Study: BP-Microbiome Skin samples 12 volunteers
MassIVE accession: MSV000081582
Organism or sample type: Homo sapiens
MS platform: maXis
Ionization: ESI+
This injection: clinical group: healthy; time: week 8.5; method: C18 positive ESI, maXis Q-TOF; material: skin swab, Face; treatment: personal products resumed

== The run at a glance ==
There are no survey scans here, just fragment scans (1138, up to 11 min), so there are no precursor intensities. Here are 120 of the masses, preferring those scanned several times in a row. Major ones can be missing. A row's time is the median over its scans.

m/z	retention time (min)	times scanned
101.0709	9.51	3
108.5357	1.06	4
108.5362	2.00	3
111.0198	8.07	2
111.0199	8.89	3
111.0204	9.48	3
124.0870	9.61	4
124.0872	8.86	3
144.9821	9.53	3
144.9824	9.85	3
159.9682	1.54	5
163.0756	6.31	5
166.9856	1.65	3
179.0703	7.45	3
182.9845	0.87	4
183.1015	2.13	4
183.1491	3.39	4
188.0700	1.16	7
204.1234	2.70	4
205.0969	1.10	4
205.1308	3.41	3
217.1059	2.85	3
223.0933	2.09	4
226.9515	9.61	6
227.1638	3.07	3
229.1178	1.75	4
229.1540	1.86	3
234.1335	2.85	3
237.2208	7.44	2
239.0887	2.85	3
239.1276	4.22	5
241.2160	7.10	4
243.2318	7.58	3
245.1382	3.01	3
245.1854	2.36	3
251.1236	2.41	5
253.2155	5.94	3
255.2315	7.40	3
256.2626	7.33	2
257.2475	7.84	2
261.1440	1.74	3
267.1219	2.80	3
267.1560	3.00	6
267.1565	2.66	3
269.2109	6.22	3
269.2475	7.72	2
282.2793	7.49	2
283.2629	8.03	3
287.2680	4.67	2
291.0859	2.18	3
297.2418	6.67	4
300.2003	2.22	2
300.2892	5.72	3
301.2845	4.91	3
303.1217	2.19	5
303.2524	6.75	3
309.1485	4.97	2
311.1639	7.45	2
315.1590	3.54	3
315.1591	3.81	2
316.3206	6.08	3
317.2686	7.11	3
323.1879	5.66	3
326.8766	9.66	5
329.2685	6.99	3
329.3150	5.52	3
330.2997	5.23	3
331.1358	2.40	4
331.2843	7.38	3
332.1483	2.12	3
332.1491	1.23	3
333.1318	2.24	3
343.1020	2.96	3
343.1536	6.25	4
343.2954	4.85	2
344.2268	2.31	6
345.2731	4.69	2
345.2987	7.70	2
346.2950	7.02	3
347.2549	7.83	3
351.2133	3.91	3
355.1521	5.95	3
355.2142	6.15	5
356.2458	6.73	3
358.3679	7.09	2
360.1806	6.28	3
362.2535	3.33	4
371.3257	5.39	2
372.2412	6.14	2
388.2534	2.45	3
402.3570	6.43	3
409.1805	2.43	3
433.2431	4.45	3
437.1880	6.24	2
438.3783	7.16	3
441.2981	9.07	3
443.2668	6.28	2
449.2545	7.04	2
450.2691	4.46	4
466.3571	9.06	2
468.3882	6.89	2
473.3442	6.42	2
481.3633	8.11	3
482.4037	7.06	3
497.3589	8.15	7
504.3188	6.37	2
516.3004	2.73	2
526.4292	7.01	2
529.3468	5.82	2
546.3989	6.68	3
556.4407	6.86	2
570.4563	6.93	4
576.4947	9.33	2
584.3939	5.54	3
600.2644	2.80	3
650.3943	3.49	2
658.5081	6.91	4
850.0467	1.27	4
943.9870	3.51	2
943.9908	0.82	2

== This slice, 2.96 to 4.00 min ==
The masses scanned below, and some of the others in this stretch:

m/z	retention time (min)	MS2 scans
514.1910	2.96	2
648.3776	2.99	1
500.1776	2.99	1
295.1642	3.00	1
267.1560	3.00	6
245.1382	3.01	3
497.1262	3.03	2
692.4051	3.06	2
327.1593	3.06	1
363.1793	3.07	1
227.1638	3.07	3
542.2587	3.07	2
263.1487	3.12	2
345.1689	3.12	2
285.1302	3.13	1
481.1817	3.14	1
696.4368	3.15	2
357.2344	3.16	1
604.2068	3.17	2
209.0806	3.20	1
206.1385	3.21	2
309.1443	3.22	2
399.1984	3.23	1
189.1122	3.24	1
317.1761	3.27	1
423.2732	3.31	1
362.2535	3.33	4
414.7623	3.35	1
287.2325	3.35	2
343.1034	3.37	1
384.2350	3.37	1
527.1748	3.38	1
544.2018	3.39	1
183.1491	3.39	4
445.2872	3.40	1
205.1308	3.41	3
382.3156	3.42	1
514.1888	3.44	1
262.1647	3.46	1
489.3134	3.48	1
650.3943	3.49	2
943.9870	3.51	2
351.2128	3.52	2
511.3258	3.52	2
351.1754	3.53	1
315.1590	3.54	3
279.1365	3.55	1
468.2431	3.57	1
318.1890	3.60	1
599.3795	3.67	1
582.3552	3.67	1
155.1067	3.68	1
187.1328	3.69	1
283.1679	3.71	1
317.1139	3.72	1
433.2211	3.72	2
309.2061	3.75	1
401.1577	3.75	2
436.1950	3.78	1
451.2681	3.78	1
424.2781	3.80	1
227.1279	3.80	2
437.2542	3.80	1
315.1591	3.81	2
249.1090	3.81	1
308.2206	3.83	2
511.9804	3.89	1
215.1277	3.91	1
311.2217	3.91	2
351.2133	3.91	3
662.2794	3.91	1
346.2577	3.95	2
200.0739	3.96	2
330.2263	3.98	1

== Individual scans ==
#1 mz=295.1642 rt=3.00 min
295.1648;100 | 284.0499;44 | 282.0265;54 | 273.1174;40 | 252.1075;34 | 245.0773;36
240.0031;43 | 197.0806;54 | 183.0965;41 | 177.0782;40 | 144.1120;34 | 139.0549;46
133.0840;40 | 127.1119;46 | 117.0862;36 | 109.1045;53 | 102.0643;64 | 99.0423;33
Small ions: 144.1120 C6H14N3O+.

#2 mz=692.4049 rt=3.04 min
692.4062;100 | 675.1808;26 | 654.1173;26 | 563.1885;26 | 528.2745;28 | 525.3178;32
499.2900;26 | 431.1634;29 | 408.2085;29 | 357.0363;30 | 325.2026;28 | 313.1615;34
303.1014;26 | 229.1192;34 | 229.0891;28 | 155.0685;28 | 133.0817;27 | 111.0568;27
The ion is C30H62NO16+. This scan alone may not settle the call.

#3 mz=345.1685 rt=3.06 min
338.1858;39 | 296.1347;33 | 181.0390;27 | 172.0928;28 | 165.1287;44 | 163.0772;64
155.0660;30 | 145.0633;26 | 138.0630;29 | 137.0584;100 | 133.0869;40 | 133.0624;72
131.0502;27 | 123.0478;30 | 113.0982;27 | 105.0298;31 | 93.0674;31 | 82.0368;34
Ion formula probably C20H25O5+. This scan alone may not settle the call. Much of the strong signal is not assigned to this ion.

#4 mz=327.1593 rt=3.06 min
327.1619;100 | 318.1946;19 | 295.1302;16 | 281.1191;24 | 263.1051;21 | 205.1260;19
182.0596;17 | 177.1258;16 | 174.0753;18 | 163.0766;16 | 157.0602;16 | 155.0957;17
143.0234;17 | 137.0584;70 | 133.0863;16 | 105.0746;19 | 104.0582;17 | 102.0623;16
The ion is C20H23O4+. Much of the strong signal is not assigned to this ion.

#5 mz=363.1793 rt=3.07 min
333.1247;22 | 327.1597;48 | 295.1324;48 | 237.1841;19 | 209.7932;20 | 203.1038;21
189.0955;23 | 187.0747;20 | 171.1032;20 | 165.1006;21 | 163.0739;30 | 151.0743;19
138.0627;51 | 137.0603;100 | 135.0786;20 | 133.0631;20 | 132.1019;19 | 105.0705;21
Likely formula C20H26O6 ([M+H]+, ion C20H27O6+). Much of the strong signal is not assigned to this ion.

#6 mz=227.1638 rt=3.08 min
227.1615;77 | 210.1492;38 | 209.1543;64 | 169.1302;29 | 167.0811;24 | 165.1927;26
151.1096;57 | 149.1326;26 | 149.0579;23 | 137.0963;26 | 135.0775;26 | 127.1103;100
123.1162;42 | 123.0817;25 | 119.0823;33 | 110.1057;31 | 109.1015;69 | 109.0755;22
Neutral losses: H2O to 209.1543. Formula candidates: C13H23O3+, score 0.82. Under C13H23O3+: fragment formulas: 209.1543 C13H21O2+, 149.1326 C11H17+, 137.0963 C9H13O+, 127.1103 C8H15O+, 123.1162 C9H15+, 123.0817 C8H11O+, 109.1015 C8H13+.

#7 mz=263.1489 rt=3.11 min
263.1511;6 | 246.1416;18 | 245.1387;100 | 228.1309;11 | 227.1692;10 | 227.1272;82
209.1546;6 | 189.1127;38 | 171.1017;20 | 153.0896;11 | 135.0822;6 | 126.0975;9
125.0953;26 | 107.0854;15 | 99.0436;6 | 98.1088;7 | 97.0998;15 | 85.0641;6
Tentatively the lipid MG 9:1;O2 (C12H22O6, [M+H]+).
Peak formulas, by exact mass: 85.0641: C5H9O+ (loss of C7H14O5) | 97.0998: C7H13+ (loss of C5H10O6) | 99.0436: C5H7O2+ (loss of C7H16O4) | 107.0854: C8H11+ | 125.0953: C8H13O+ (loss of C4H10O5) | 153.0896: C9H13O2+ | 171.1017: C9H15O3+ (loss of C3H8O3) | 189.1127: C9H17O4+ (loss of C3H6O2) | 227.1272: C12H19O4+ (loss of 2 H2O) | 245.1387: C12H21O5+ (loss of H2O) | 263.1511: precursor

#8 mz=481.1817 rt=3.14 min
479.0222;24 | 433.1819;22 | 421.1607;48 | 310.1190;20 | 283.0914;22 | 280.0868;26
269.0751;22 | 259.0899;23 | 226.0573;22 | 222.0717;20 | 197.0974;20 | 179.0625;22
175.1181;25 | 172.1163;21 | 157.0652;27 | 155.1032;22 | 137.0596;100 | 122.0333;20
Neutral losses: C2H4O2 to 421.1607.

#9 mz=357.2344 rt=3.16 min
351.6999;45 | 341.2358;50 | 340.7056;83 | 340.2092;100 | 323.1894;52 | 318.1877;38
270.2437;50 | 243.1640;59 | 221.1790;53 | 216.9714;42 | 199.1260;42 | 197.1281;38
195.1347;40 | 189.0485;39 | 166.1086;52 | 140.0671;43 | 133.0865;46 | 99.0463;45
Neutral losses: NH3 to 340.2092.

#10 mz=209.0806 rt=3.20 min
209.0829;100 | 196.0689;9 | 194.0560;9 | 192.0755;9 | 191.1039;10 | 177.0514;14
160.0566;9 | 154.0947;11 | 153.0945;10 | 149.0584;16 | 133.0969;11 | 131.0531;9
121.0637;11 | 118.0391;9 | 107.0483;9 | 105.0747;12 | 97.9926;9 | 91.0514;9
Neutral losses: C2H4O2 to 149.0584.

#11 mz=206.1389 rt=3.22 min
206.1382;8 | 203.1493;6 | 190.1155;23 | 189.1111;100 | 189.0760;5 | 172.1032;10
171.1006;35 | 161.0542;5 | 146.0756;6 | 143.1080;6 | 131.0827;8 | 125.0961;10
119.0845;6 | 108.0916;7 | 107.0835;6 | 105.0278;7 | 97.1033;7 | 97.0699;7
[M+NH4]+ of C9H16O4; best candidate, uncertain: Azelaic acid, O=C(O)CCCCCCCC(=O)O. This scan alone may not settle the call.
Structure candidates for C9H16O4 [M+NH4]+, most likely first: Azelaic acid, O=C(O)CCCCCCCC(=O)O 0.62 | Nonate, CCCCCC(CC(=O)O)C(=O)O 0.03 | other 0.35
Peak formulas, by exact mass: 125.0961: C8H13O+ | 171.1006: C9H15O3+ (loss of H2O + NH3) | 189.1111: C9H17O4+ (loss of NH3) | 206.1382: precursor

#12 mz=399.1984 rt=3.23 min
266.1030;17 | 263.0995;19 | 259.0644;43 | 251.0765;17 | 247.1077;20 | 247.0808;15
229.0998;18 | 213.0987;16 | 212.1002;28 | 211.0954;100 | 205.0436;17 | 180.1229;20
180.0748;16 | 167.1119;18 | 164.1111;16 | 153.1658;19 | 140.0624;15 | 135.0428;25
Elutes with scan 11, and the two masses fit one molecule, C9H16O4, as [M+NH4]+ there and [2M+Na]+ here. So this ion is probably C18H32NaO8+.

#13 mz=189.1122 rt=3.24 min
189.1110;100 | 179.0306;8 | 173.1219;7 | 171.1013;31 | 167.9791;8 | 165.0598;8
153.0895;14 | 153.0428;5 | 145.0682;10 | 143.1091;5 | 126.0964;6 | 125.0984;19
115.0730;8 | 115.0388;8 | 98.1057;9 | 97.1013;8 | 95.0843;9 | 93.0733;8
Appears at about the same time as scan 11, and the two masses fit one molecule, C9H16O4, as [M+NH4]+ there and [M+H]+ here. The ion is then C9H17O4+.

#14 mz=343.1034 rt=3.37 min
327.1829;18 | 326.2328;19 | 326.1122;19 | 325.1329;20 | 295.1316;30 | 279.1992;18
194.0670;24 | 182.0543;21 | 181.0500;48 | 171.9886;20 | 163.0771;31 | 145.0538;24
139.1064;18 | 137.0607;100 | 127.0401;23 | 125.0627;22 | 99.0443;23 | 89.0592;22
Ion formula probably C15H19O9+. Possibly formed in the source. Much of the strong signal is not assigned to this ion.

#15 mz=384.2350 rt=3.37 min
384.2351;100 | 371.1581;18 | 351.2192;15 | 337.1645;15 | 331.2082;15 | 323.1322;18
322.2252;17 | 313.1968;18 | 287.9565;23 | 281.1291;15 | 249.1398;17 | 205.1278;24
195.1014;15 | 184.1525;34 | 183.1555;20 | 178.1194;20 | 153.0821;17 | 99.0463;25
The ion is C18H35NNaO6+. Another ion of the same compound would help confirm this. Much of the strong signal is not assigned to this ion.

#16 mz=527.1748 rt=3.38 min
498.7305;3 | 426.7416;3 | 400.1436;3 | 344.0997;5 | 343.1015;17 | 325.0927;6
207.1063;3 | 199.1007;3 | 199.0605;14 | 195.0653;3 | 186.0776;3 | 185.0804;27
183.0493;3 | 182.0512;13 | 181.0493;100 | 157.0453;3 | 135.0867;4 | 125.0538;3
[M+H]+ of C24H30O13; a weak lead is COc1cc(C(=O)OCC2OC(Oc3cc(OC)c(OC)c(OC)c3)C(O)C(O)C2O)cc(OC)c1O or something close to it.
Structure candidates for C24H30O13 [M+H]+, most likely first: COc1cc(C(=O)OCC2OC(Oc3cc(OC)c(OC)c(OC)c3)C(O)C(O)C2O)cc(OC)c1O 0.12 | COc1cc(OC)c(OC2OC(COC(=O)c3cc(OC)c(O)c(OC)c3)C(O)C(O)C2O)c(OC)c1 (in silico) 0.04 | other 0.84
Peak formulas, by exact mass: 181.0493: C9H9O4+ | 185.0804: C9H13O4+ | 199.0605: C9H11O5+ | 325.0927: C15H17O8+ | 343.1015: C15H19O9+ (loss of C9H12O4)

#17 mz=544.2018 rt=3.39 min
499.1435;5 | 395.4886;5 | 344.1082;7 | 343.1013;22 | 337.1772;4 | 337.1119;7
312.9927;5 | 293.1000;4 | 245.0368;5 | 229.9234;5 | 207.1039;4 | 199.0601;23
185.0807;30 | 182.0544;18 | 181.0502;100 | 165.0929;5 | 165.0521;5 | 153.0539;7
Elutes with scan 16, and the two masses fit one molecule, C24H30O13, as [M+H]+ there and [M+NH4]+ here. The ion is then C24H34NO13+.
Structure candidates for C24H30O13 [M+NH4]+, most likely first: COc1cc(C(=O)OCC2OC(Oc3cc(OC)c(OC)c(OC)c3)C(O)C(O)C2O)cc(OC)c1O 0.20 | other 0.80
Peak formulas, by exact mass: 153.0539: C8H9O3+ | 181.0502: C9H9O4+ | 185.0807: C9H13O4+ | 199.0601: C9H11O5+ | 293.1000: C15H17O6+ | 337.1119: C13H21O10+ | 337.1772: C22H25O3+ | 343.1013: C15H19O9+ | 499.1435: C22H27O13+ (loss of C2H7N)

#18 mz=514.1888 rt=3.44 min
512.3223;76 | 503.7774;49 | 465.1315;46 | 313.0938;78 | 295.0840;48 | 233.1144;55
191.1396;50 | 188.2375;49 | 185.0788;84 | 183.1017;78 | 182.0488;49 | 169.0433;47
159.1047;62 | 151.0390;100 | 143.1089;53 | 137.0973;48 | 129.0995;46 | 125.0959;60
Ion formula probably C23H32NO12+. This scan alone may not settle the call. Much of the strong signal is not assigned to this ion.

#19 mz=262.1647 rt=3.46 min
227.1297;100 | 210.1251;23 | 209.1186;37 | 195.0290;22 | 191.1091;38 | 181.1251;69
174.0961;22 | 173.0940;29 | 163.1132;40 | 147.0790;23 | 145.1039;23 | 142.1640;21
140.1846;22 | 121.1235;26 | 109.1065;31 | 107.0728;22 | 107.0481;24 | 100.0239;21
Ion formula probably C12H24NO5+. Much of the strong signal is not assigned to this ion.

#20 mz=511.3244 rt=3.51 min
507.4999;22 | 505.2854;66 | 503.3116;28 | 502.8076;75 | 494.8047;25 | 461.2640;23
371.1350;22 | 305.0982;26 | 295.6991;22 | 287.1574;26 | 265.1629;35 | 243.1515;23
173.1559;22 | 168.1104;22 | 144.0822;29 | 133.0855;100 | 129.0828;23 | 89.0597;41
Small ions: 89.0597 C4H9O2+.

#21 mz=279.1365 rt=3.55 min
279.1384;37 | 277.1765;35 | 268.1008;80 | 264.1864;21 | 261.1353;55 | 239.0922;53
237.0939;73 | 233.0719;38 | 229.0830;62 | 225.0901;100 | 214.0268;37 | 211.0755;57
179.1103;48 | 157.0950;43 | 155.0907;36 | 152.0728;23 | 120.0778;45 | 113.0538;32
Ion formula probably C19H19O2+. Possibly formed in the source. Much of the strong signal is not assigned to this ion.

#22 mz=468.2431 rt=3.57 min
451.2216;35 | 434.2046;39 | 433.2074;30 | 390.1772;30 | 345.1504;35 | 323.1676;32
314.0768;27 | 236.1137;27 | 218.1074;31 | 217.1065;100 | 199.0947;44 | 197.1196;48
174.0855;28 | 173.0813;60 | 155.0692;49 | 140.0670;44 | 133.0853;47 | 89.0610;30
The ion is C20H38NO11+. Likely class: Carboxylic acids and derivatives. This scan alone may not settle the call.
Peak formulas, by exact mass: 89.0610: C4H9O2+ | 133.0853: C6H13O3+ | 155.0692: C8H11O3+ | 173.0813: C8H13O4+ | 199.0947: C10H15O4+ | 217.1065: C10H17O5+ | 236.1137: C9H18NO6+ | 323.1676: C14H27O8+ (loss of C6H11NO3) | 390.1772: C17H28NO9+ | 433.2074: C20H33O10+ (loss of H2O + NH3) | 434.2046: C19H32NO10+

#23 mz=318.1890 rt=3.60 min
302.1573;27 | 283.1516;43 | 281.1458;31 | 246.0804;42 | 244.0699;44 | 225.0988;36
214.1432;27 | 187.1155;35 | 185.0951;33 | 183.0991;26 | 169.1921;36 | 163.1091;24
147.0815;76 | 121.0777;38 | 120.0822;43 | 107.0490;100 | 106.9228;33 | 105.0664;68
Neutral losses: H2O + NH3 to 283.1516.

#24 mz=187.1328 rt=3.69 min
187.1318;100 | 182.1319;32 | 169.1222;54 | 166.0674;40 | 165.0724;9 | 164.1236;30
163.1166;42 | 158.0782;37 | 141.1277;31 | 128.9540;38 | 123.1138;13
Ion formula probably C10H19O3+. Much of the strong signal is not assigned to this ion.

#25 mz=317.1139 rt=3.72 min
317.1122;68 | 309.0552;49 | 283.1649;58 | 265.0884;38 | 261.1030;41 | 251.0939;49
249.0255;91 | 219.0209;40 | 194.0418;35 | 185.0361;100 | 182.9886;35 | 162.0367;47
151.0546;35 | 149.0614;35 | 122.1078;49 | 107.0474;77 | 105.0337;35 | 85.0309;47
Ion formula probably C15H22ClO5+. The call may need more than this one scan. Much of the strong signal is not assigned to this ion.

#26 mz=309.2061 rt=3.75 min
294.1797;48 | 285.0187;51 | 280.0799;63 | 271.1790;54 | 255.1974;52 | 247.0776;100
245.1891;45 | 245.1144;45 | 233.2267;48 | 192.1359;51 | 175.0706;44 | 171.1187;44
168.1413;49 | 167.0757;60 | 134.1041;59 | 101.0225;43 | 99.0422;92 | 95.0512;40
Neutral losses: CH2O2 + H2O to 245.1891.

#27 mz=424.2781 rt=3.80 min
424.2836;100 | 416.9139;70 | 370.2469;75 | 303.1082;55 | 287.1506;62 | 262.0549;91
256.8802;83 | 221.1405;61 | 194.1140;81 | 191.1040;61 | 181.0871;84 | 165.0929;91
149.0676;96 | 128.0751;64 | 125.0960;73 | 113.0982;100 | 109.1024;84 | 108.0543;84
Neutral losses: 3 H2O to 370.2469. Small ions: 109.1024 C8H13+.

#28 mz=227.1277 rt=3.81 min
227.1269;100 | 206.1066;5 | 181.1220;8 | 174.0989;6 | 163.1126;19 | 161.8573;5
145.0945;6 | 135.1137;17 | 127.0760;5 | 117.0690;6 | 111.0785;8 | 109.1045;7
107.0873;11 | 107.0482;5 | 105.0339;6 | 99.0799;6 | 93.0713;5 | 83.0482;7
Ion formula probably C12H19O4+.

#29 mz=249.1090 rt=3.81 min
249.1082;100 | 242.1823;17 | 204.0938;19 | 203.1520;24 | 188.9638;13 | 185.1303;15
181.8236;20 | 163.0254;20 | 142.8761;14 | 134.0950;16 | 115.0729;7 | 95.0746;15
Ion formula probably C12H18NaO4+. Another ion of the same compound would help confirm this.

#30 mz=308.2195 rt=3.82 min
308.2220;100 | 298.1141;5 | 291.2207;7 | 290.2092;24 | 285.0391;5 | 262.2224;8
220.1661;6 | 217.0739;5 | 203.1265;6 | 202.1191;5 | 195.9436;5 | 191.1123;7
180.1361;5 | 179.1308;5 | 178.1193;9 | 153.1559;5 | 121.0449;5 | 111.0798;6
Ion formula probably C18H30NO3+. This scan alone may not settle the call.

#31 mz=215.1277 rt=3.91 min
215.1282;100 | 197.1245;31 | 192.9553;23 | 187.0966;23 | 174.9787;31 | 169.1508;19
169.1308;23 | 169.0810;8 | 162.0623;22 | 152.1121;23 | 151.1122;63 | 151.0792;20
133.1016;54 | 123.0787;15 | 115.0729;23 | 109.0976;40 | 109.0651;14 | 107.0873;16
Ion formula probably C11H19O4+. Much of the strong signal is not assigned to this ion.

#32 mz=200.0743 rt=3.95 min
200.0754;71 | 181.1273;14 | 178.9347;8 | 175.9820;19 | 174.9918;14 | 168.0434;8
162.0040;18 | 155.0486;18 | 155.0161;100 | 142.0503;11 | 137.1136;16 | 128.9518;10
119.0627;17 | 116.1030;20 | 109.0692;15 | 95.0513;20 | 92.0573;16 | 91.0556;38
The ion is C9H14NO2S+.

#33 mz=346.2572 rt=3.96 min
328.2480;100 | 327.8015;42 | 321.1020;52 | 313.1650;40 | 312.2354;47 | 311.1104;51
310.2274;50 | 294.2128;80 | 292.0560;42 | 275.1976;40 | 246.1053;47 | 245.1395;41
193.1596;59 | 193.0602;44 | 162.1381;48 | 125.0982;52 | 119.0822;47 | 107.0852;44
Ion formula probably C18H36NO5+. This scan alone may not settle the call. Much of the strong signal is not assigned to this ion.

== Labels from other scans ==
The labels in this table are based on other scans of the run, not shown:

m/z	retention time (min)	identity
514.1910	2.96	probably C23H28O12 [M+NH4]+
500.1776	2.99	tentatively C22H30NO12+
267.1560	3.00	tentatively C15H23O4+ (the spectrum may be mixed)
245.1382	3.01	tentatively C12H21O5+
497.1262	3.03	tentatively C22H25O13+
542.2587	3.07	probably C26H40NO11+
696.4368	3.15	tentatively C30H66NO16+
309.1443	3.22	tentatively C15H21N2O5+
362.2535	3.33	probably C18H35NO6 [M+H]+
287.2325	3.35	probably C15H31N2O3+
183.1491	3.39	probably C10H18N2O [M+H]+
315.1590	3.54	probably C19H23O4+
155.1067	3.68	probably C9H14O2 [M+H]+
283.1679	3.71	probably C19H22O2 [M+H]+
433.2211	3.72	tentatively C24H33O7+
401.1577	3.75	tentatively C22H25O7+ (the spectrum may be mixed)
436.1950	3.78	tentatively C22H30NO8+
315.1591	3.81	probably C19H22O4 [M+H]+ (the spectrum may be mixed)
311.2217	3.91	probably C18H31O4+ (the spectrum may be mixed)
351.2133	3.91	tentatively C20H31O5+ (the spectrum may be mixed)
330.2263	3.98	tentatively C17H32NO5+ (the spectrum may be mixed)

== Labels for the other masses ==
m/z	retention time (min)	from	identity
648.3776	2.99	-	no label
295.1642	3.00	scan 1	no label
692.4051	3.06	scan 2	probably C30H62NO16+
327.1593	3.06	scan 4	probably C20H23O4+ (the spectrum may be mixed)
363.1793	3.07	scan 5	probably C20H26O6 [M+H]+ (the spectrum may be mixed)
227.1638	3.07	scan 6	no label
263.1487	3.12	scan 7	tentatively MG 9:1;O2, C12H22O6 [M+H]+
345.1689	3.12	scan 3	tentatively C20H25O5+ (the spectrum may be mixed)
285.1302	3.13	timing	probably [M+Na]+ of the molecule that gives 263.1487 (tentatively MG 9:1;O2)
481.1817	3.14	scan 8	no label
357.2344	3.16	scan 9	no label
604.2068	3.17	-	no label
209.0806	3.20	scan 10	no label
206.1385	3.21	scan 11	tentatively Azelaic acid, C9H16O4 [M+NH4]+
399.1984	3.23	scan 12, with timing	probably [2M+Na]+ of the molecule that gives 206.1385 (tentatively Azelaic acid)
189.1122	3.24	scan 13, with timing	probably [M+H]+ of the molecule that gives 206.1385 (tentatively Azelaic acid)
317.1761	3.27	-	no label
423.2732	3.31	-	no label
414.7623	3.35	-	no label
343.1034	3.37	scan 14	tentatively C15H19O9+ (the spectrum may be mixed)
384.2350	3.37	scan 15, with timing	probably [M+Na]+ of the molecule that gives 362.2535 (C18H35NO6)
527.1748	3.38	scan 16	tentatively COc1cc(C(=O)OCC2OC(Oc3cc(OC)c(OC)c(OC)c3)C(O)C(O)C2O)cc(OC)c1O or an isomer, C24H30O13 [M+H]+
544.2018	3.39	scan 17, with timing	probably [M+NH4]+ of the molecule that gives 527.1748 (C24H30O13)
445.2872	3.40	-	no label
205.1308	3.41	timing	probably [M+Na]+ of the molecule that gives 183.1491 (C10H18N2O)
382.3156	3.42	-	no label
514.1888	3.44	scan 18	tentatively C23H32NO12+ (the spectrum may be mixed)
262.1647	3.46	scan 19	tentatively C12H24NO5+ (the spectrum may be mixed)
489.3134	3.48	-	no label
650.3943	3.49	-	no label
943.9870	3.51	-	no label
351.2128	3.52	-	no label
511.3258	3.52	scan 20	no label
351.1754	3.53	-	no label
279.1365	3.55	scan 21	tentatively C19H19O2+ (the spectrum may be mixed)
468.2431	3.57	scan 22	probably C20H38NO11+
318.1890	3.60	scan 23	no label
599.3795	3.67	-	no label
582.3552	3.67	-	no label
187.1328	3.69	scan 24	tentatively C10H19O3+ (the spectrum may be mixed)
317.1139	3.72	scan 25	tentatively C15H22ClO5+ (the spectrum may be mixed)
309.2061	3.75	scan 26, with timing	probably [2M+H]+ of the molecule that gives 155.1067 (C9H14O2)
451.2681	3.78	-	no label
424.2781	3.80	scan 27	no label
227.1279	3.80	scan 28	tentatively C12H19O4+
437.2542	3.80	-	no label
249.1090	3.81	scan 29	tentatively C12H18NaO4+
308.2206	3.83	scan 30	tentatively C18H30NO3+
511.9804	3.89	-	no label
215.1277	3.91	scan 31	tentatively C11H19O4+ (the spectrum may be mixed)
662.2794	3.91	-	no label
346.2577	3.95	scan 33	tentatively C18H36NO5+ (the spectrum may be mixed)
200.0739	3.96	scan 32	probably C9H14NO2S+

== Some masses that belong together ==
- At 3.12 min, 2 masses probably come from one molecule, tentatively MG 9:1;O2 (C12H22O6): 263.1487 [M+H]+ and 285.1302 [M+Na]+.
- At 3.21 min, 3 masses probably come from one molecule, tentatively Azelaic acid (C9H16O4): 206.1385 [M+NH4]+, 189.1122 [M+H]+ and 399.1984 [2M+Na]+.
- At 3.33 min, 2 masses probably come from one molecule, C18H35NO6: 362.2535 [M+H]+ and 384.2350 [M+Na]+.
- At 3.38 min, 2 masses probably come from one molecule, tentatively COc1cc(C(=O)OCC2OC(Oc3cc(OC)c(OC)c(OC)c3)C(O)C(O)C2O)cc(OC)c1O or an isomer (C24H30O13): 527.1748 [M+H]+ and 544.2018 [M+NH4]+.
- At 3.39 min, 2 masses probably come from one molecule, C10H18N2O: 183.1491 [M+H]+ and 205.1308 [M+Na]+.
- At 3.68 min, 2 masses probably come from one molecule, C9H14O2: 155.1067 [M+H]+ and 309.2061 [2M+H]+.